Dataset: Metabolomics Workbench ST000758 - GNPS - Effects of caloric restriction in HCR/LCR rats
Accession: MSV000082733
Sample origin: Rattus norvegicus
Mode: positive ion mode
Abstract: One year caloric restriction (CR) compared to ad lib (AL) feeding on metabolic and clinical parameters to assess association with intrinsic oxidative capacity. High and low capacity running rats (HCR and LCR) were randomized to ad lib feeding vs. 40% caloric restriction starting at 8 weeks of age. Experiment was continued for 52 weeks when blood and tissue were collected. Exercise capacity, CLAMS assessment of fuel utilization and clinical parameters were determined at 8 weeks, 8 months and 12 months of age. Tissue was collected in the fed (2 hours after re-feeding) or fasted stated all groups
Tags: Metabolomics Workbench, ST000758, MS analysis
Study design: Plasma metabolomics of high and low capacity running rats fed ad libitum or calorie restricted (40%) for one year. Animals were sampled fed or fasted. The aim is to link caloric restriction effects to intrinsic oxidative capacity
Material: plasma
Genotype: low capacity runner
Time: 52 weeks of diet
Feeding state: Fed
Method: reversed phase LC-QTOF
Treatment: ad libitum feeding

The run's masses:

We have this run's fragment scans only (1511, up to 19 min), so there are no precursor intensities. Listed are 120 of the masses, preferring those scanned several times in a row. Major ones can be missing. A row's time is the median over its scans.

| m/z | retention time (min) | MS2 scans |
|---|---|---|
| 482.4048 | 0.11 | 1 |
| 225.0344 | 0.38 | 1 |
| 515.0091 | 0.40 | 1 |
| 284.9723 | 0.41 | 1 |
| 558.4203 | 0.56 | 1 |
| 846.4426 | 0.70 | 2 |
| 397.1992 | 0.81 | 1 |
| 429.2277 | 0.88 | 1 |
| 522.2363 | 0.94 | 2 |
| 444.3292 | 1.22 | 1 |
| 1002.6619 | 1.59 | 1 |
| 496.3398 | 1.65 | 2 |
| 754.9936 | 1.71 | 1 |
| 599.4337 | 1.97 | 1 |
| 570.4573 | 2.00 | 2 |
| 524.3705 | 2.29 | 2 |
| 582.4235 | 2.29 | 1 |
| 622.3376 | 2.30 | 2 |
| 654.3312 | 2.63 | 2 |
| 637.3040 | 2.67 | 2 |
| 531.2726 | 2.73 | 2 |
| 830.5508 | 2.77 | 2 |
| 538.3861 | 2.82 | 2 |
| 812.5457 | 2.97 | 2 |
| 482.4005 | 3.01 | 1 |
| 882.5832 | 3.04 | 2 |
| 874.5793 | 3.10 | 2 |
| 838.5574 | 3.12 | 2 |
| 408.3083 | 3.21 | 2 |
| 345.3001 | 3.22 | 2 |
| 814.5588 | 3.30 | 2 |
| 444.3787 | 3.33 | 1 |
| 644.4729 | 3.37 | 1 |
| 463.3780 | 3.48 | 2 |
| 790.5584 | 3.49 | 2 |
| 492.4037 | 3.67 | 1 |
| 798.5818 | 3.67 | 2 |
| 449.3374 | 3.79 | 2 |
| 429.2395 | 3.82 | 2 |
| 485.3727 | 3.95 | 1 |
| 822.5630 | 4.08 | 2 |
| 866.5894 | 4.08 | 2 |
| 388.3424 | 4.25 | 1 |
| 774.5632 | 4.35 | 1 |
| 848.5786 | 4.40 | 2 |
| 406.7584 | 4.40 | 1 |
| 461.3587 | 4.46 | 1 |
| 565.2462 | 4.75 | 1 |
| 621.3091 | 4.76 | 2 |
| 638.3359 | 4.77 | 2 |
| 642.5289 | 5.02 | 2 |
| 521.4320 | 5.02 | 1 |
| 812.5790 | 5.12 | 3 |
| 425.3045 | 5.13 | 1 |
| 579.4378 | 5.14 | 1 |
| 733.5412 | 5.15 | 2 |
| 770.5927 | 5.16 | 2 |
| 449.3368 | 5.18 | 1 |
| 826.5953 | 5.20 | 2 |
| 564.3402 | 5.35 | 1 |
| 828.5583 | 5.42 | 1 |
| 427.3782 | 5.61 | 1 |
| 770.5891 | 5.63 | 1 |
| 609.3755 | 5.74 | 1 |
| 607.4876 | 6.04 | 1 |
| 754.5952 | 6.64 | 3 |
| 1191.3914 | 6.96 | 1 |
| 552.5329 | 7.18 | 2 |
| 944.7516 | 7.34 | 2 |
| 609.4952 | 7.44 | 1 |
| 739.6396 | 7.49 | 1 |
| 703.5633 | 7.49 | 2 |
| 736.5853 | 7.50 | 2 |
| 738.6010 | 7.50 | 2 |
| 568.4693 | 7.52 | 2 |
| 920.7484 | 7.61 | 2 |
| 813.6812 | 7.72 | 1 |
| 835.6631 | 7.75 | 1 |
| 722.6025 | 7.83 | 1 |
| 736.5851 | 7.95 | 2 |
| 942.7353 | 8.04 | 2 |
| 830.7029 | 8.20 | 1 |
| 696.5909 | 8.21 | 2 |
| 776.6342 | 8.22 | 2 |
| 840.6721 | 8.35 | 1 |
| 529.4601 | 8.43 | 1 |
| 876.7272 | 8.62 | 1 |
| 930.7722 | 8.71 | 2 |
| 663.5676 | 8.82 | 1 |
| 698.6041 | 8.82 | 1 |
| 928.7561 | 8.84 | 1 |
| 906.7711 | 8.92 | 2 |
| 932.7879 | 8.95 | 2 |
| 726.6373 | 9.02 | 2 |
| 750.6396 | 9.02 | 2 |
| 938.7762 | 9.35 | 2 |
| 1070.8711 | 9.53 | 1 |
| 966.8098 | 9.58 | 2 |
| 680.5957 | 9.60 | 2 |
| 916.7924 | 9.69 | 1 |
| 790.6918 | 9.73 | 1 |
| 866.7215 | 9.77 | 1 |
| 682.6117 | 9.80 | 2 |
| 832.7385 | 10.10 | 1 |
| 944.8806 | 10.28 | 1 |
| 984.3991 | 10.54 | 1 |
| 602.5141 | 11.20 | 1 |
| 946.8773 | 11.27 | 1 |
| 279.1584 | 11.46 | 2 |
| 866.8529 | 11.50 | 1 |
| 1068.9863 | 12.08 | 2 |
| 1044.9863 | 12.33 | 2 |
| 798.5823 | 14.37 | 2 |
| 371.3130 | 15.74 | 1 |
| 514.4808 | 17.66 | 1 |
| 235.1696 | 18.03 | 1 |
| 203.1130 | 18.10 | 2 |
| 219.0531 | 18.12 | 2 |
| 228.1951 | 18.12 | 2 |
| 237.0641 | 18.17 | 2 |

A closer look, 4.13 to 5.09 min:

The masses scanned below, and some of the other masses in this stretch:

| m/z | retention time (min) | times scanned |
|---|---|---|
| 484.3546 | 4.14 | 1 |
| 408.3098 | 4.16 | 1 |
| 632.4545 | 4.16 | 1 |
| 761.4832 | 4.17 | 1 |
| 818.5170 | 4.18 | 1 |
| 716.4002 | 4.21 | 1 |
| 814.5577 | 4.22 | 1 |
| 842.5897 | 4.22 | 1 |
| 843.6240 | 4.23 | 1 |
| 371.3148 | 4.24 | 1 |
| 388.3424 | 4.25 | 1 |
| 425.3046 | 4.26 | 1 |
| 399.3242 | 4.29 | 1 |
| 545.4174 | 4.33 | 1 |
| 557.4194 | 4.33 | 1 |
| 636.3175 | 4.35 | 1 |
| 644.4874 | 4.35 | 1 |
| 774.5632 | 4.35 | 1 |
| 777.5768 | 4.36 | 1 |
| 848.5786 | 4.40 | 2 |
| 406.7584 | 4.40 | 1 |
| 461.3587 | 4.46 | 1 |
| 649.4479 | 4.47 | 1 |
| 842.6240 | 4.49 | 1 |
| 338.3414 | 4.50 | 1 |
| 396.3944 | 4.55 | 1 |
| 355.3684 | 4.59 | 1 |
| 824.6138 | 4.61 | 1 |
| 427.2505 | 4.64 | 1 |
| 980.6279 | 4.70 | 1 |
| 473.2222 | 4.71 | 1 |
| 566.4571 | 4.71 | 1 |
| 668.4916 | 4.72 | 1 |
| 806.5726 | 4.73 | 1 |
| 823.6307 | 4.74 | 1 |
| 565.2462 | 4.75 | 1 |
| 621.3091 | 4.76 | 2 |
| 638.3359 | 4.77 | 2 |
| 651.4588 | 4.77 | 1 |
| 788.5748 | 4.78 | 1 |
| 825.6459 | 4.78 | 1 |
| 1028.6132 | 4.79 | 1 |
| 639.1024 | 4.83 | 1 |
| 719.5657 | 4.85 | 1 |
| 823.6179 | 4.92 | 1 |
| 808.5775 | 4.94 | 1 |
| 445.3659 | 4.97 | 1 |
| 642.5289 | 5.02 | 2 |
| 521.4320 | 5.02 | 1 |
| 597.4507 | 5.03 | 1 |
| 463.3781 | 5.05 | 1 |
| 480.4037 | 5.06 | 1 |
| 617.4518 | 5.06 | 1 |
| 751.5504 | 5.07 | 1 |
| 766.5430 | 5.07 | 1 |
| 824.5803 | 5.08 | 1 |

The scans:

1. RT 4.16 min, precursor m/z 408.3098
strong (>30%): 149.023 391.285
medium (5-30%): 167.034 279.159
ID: Ion C24H42NO4+, likely [M+NH4]+ of C24H38O4; structure open. Confidence 0.87. Likely class: Benzene and substituted derivatives.
Peaks: 149.023 C8H5O3+; 167.034 C8H7O4+; 279.159 C16H23O4+; 391.285 C24H39O4+

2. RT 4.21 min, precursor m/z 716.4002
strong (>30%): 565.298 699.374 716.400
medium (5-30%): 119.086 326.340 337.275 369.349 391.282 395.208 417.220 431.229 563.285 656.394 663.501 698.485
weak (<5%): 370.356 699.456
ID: Precursor loses NH3 to 699.374. By mass alone: 119.086 C9H11+. Formula: undetermined. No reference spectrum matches.

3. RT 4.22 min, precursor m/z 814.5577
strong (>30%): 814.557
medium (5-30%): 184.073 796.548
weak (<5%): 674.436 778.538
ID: Best ion formula, uncertain: C44H81NO10P+. Confidence 0.83. Likely class: Glycerophospholipids.
Peaks: 184.073 C5H15NO4P+; 674.436 C35H65NO9P+; 778.538 C44H77NO8P+; 796.548 C44H79NO9P+; 814.557 C44H81NO10P+ (precursor)

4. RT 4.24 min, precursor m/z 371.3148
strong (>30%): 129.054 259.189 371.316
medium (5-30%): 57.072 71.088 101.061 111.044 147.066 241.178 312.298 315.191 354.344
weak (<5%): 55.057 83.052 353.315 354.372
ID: [M+H]+ of C22H42O4; best candidate, uncertain: Di(2-ethylhexyl) adipate, CCCCC(CC)COC(=O)CCCCC(=O)OCC(CC)CCCC. Confidence 0.66. Likely class: Fatty Acyls. This scan alone may not settle the call.
Peaks: 111.044 C6H7O2+; 129.054 C6H9O3+; 147.066 C6H11O4+; 259.189 C14H27O4+; 371.316 C22H43O4+ (precursor)
Candidates for C22H42O4 [M+H]+, with the chance of each: Di(2-ethylhexyl) adipate, CCCCC(CC)COC(=O)CCCCC(=O)OCC(CC)CCCC, p=0.66; bis(2,2,4-trimethylpentyl) hexanedioate, CC(C)CC(C)(C)COC(=O)CCCCC(=O)OCC(C)(C)CC(C)C, p=0.04; Dioctyl adipate, CCCCCCCCOC(=O)CCCCC(=O)OCCCCCCCC, p=0.03; none of these, p=0.27

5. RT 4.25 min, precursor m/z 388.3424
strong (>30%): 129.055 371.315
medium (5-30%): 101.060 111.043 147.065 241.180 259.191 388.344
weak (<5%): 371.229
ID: Comes out with scan 4, and together they fit one molecule, C22H42O4, as [M+H]+ there and [M+NH4]+ here. So this ion is probably C22H46NO4+.
Peaks: 101.060 C5H9O2+; 111.043 C6H7O2+; 129.055 C6H9O3+; 147.065 C6H11O4+; 259.191 C14H27O4+; 371.315 C22H43O4+; 388.344 C22H46NO4+ (precursor)

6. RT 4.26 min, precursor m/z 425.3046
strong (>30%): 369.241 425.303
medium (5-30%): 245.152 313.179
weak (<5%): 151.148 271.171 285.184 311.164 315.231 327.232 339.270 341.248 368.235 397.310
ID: Best ion formula, uncertain: C28H41O3+. Confidence 0.87.
Peaks: 151.148 C11H19+; 245.152 C16H21O2+; 271.171 C18H23O2+; 285.184 C19H25O2+; 311.164 C20H23O3+; 313.179 C20H25O3+; 315.231 C21H31O2+; 327.232 C22H31O2+; 339.270 C24H35O+; 341.248 C23H33O2+; 369.241 C24H33O3+; 397.310 C27H41O2+; 425.303 C28H41O3+ (precursor)

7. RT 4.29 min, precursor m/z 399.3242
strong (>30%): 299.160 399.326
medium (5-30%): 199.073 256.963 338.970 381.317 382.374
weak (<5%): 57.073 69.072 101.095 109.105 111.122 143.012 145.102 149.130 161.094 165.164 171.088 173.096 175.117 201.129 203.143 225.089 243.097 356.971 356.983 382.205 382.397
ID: Best ion formula, uncertain: C27H43O2+.

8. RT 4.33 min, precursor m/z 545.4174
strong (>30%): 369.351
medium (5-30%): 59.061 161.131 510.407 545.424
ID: Best ion formula, uncertain: C34H57O5+. Confidence 0.56. Likely class: Steroids and steroid derivatives.
Peaks: 369.351 C27H45+; 510.407 C34H54O3+•; 545.424 C34H57O5+ (precursor)
Candidates for C34H56O5 [M+H]+, with the chance of each: COCCOC(=O)CCC(=O)OC1CCC2(C)C(=CCC3C2CCC2(C)C(C(C)CCCC(C)C)CCC32)C1, p=0.29; CC(C)CCCC(C)C1CCC2C3CC=C4CC(OC(=O)OCC5(C)OOC5(C)C)CCC4(C)C3CCC12C, p=0.10; none of these, p=0.61

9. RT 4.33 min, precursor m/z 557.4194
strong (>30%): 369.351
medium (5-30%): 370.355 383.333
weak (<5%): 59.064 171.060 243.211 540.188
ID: Best ion formula, uncertain: C35H57O5+. Confidence 0.71. Likely class: Steroids and steroid derivatives. This scan alone may not settle the call.
Peaks: 243.211 C18H27+; 369.351 C27H45+; 383.333 C27H43O+

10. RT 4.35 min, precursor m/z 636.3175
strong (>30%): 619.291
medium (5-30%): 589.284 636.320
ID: Precursor loses NH3 to 619.291. Formula: undetermined. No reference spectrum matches.

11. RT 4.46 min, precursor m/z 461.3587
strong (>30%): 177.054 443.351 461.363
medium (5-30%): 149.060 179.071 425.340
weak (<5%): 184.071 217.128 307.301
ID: Ion formula C29H49O4+; adduct and structure open. Confidence 0.99. Likely class: Prenol lipids.
Peaks: 149.060 C9H9O2+; 177.054 C10H9O3+; 179.071 C10H11O3+; 307.301 C21H39O+; 425.340 C29H45O2+; 443.351 C29H47O3+; 461.363 C29H49O4+ (precursor)
Candidates for C29H48O4 [M+H]+, with the chance of each: Cc1c(C)c2c(c(C(=O)O)c1O)CCC(C)(CCCC(C)CCCC(C)CCCC(C)C)O2, p=0.27; Cc1c(O)c(C)c(C(=O)O)c2c1CCC(C)(CCCC(C)CCCC(C)CCCC(C)C)O2, p=0.23; Cc1c(O)c(C(=O)O)c(C)c2c1CCC(C)(CCCC(C)CCCC(C)CCCC(C)C)O2 (in silico), p=0.05; CCCCCCCCCCCCCCCCC1(C)CCc2c(c(C)c(C)c(O)c2C(=O)O)O1, p=0.04; none of these, p=0.41

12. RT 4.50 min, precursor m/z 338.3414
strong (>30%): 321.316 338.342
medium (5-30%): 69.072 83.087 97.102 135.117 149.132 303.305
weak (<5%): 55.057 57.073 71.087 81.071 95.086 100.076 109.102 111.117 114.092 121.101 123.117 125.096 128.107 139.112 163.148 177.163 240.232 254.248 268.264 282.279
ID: Ion formula C22H44NO+; adduct and structure open. Confidence 1.00. Likely class: Fatty Acyls.
Peaks: 81.071 C6H9+; 95.086 C7H11+; 97.102 C7H13+; 100.076 C5H10NO+; 109.102 C8H13+; 111.117 C8H15+; 114.092 C6H12NO+; 121.101 C9H13+; 123.117 C9H15+; 125.096 C8H13O+; 128.107 C7H14NO+; 135.117 C10H15+; 139.112 C9H15O+; 149.132 C11H17+; 163.148 C12H19+; 177.163 C13H21+; 240.232 C15H30NO+; 254.248 C16H32NO+; 268.264 C17H34NO+; 282.279 C18H36NO+; 303.305 C22H39+; 321.316 C22H41O+; 338.342 C22H44NO+ (precursor)

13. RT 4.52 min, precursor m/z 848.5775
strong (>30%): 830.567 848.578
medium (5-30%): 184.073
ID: Likely the lipid PC 40:7;O (C48H82NO9P, [M+H]+). This scan alone may not settle the call. Confidence 0.79.
Peaks: 184.073 C5H15NO4P+; 830.567 C48H81NO8P+; 848.578 C48H83NO9P+ (precursor)

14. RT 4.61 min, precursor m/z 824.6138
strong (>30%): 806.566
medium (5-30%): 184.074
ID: Best ion formula, uncertain: C47H87NO8P+. Some main peaks are unassigned, so the spectrum may be mixed.

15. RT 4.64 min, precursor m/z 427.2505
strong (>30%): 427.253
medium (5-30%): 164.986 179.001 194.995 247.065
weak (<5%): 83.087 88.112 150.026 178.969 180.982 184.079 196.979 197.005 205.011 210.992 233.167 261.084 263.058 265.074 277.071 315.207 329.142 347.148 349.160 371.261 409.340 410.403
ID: By mass alone: 88.112 C5H14N+, 83.087 C6H11+. Formula: undetermined. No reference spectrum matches.

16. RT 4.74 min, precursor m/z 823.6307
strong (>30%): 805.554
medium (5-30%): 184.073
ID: Best ion formula, uncertain: C47H88N2O7P+.

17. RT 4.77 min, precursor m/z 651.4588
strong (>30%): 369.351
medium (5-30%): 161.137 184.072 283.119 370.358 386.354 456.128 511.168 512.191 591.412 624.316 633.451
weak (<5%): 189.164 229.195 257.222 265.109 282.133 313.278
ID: Best ion formula, uncertain: C41H63O6+. Confidence 0.52.
Peaks: 189.164 C14H21+; 229.195 C17H25+; 265.109 C14H17O5+; 283.119 C14H19O6+; 369.351 C27H45+; 633.451 C41H61O5+
Candidates for C41H62O6 [M+H]+, with the chance of each: CC(C)CCCC(C)C1CCC2C3CC=C4CC(OC(=O)OCCCCCCOc5ccc(C(=O)O)cc5)CCC4(C)C3CCC12C, p=0.23; none of these, p=0.77

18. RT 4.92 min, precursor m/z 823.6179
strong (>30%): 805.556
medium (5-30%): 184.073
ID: Best ion formula, uncertain: C43H88N2O10P+.

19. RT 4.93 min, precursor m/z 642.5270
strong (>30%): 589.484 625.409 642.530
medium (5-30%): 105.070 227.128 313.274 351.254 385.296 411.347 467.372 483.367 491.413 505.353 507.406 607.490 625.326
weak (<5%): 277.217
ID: Precursor loses H2O + NH3 to 607.490. By mass alone: 105.070 C8H9+. Formula: undetermined. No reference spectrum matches.

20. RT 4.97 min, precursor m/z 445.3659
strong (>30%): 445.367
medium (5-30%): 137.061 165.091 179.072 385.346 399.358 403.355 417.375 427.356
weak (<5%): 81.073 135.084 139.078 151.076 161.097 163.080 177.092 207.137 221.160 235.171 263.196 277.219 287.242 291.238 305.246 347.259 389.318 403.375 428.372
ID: Ion formula C29H49O3+; adduct and structure open. Confidence 0.97.
Peaks: 137.061 C8H9O2+; 151.076 C9H11O2+; 161.097 C11H13O+; 165.091 C10H13O2+; 177.092 C11H13O2+; 179.072 C10H11O3+; 207.137 C13H19O2+; 235.171 C15H23O2+; 305.246 C20H33O2+; 347.259 C22H35O3+; 385.346 C27H45O+; 417.375 C28H49O2+; 427.356 C29H47O2+; 445.367 C29H49O3+ (precursor)
Candidates for C29H48O3 [M+H]+, with the chance of each: CC(=O)Oc1cc(C)c2c(c1)CCC(C)(CCCC(C)CCCC(C)CCCC(C)C)O2, p=0.10; CC(=CCC1=C(C)C(=O)C2(C)OC2(C)C1=O)CCCC(C)CCCC(C)CCCC(C)C, p=0.04; none of these, p=0.86

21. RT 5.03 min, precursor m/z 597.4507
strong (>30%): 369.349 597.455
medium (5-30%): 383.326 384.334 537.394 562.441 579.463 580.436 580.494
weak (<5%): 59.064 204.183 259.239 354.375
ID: Best ion formula, uncertain: C38H61O5+. Another ion of the same compound would help confirm this.

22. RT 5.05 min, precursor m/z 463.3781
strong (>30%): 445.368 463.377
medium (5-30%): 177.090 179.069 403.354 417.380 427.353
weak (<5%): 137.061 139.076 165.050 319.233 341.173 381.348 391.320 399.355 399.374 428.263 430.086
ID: Ion C29H51O4+, likely [M+H]+ of C29H50O4; structure open. This scan alone may not settle the call. Confidence 0.71.
Peaks: 137.061 C8H9O2+; 139.076 C8H11O2+; 177.090 C11H13O2+; 391.320 C25H43O3+; 445.368 C29H49O3+; 463.377 C29H51O4+ (precursor)
Candidates for C29H50O4 [M+H]+, with the chance of each: Alpha-Tocospiro A, CC(=O)C1(O)C(C)=C(C)C(=O)C12CCC(C)(CCCC(C)CCCC(C)CCCC(C)C)O2, p=0.20; CC(=O)C12OC(C)(CCCC(C)CCCC(C)CCCC(C)C)CCC1(O)C(=O)C(C)=C2C, p=0.08; CC1=C2CCC(C)(CCCC(C)CCCC(C)CCCC(C)C)OC23OC3(C)C(C)(O)C1=O, p=0.06; none of these, p=0.66

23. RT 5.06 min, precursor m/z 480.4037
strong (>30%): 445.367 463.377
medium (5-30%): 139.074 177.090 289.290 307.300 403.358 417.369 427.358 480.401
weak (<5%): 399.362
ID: Comes out with scan 22, and together they fit one molecule, C29H50O4, as [M+H]+ there and [M+NH4]+ here. That would make the ion C29H54NO4+.
Peaks: 177.090 C11H13O2+; 289.290 C21H37+; 307.300 C21H39O+; 399.362 C28H47O+; 403.358 C27H47O2+; 427.358 C29H47O2+; 445.367 C29H49O3+; 463.377 C29H51O4+; 480.401 C29H54NO4+ (precursor)

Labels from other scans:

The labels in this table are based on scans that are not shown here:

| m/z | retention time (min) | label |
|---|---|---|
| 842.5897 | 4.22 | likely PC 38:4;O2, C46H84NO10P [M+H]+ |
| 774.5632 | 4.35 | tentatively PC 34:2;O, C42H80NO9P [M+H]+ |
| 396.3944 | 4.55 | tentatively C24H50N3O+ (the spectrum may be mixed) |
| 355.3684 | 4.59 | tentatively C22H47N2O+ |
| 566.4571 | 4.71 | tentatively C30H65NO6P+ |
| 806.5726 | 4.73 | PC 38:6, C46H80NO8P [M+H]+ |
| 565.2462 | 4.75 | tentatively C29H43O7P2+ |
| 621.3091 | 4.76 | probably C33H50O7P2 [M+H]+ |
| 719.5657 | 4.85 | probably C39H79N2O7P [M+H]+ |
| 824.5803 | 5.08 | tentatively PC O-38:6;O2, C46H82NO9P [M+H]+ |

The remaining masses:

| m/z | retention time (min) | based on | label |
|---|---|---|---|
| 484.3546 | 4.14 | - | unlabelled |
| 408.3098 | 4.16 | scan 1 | probably C24H38O4 [M+NH4]+ |
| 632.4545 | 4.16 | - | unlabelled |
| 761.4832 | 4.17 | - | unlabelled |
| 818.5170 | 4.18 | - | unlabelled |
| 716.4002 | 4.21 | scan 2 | unlabelled |
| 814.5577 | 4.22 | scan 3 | tentatively C44H81NO10P+ |
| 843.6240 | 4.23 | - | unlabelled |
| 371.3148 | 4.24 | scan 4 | tentatively Di(2-ethylhexyl) adipate, C22H42O4 [M+H]+, usually a lab contaminant |
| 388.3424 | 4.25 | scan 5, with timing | probably [M+NH4]+ of the molecule that gives 371.3148 (tentatively Di(2-ethylhexyl) adipate), usually a lab contaminant |
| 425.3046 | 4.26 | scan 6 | tentatively C28H41O3+ |
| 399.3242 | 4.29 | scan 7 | tentatively C27H43O2+ |
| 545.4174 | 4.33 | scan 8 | tentatively C34H57O5+ |
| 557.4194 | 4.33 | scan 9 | tentatively C35H57O5+ |
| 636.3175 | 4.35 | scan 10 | unlabelled |
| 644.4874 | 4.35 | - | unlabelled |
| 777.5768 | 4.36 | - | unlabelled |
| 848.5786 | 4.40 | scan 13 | likely PC 40:7;O, C48H82NO9P [M+H]+ |
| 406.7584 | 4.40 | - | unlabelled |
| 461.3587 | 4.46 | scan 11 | C29H49O4+ |
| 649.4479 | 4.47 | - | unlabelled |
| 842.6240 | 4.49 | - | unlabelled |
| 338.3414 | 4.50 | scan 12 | C22H44NO+ |
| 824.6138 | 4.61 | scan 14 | tentatively C47H87NO8P+ (the spectrum may be mixed) |
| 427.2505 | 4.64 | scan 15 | unlabelled |
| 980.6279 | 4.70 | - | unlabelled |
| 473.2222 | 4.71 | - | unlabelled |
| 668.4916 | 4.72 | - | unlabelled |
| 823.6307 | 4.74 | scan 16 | tentatively C47H88N2O7P+ |
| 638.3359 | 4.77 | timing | probably [M+NH4]+ of the molecule that gives 621.3091 (C33H50O7P2) |
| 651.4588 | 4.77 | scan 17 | tentatively C41H63O6+ |
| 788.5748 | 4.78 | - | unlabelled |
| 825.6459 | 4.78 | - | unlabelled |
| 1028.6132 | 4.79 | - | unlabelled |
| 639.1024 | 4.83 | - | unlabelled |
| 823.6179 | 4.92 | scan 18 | tentatively C43H88N2O10P+ |
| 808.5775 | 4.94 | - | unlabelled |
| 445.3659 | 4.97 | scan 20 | C29H49O3+ |
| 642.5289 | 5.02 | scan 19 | unlabelled |
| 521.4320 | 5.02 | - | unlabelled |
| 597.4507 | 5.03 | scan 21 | tentatively C38H61O5+ |
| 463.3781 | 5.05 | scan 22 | probably C29H50O4 [M+H]+ |
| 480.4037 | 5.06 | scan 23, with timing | probably [M+NH4]+ of the molecule that gives 463.3781 (C29H50O4) |
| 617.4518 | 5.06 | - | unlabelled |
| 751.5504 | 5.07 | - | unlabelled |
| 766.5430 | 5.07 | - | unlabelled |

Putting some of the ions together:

- At 4.24 min, 2 masses probably come from one molecule, tentatively Di(2-ethylhexyl) adipate (C22H42O4), usually a lab contaminant: 371.3148 [M+H]+ and 388.3424 [M+NH4]+.
- At 4.76 min, 2 masses probably come from one molecule, C33H50O7P2: 621.3091 [M+H]+ and 638.3359 [M+NH4]+.
- At 5.05 min, 2 masses probably come from one molecule, C29H50O4: 463.3781 [M+H]+ and 480.4037 [M+NH4]+.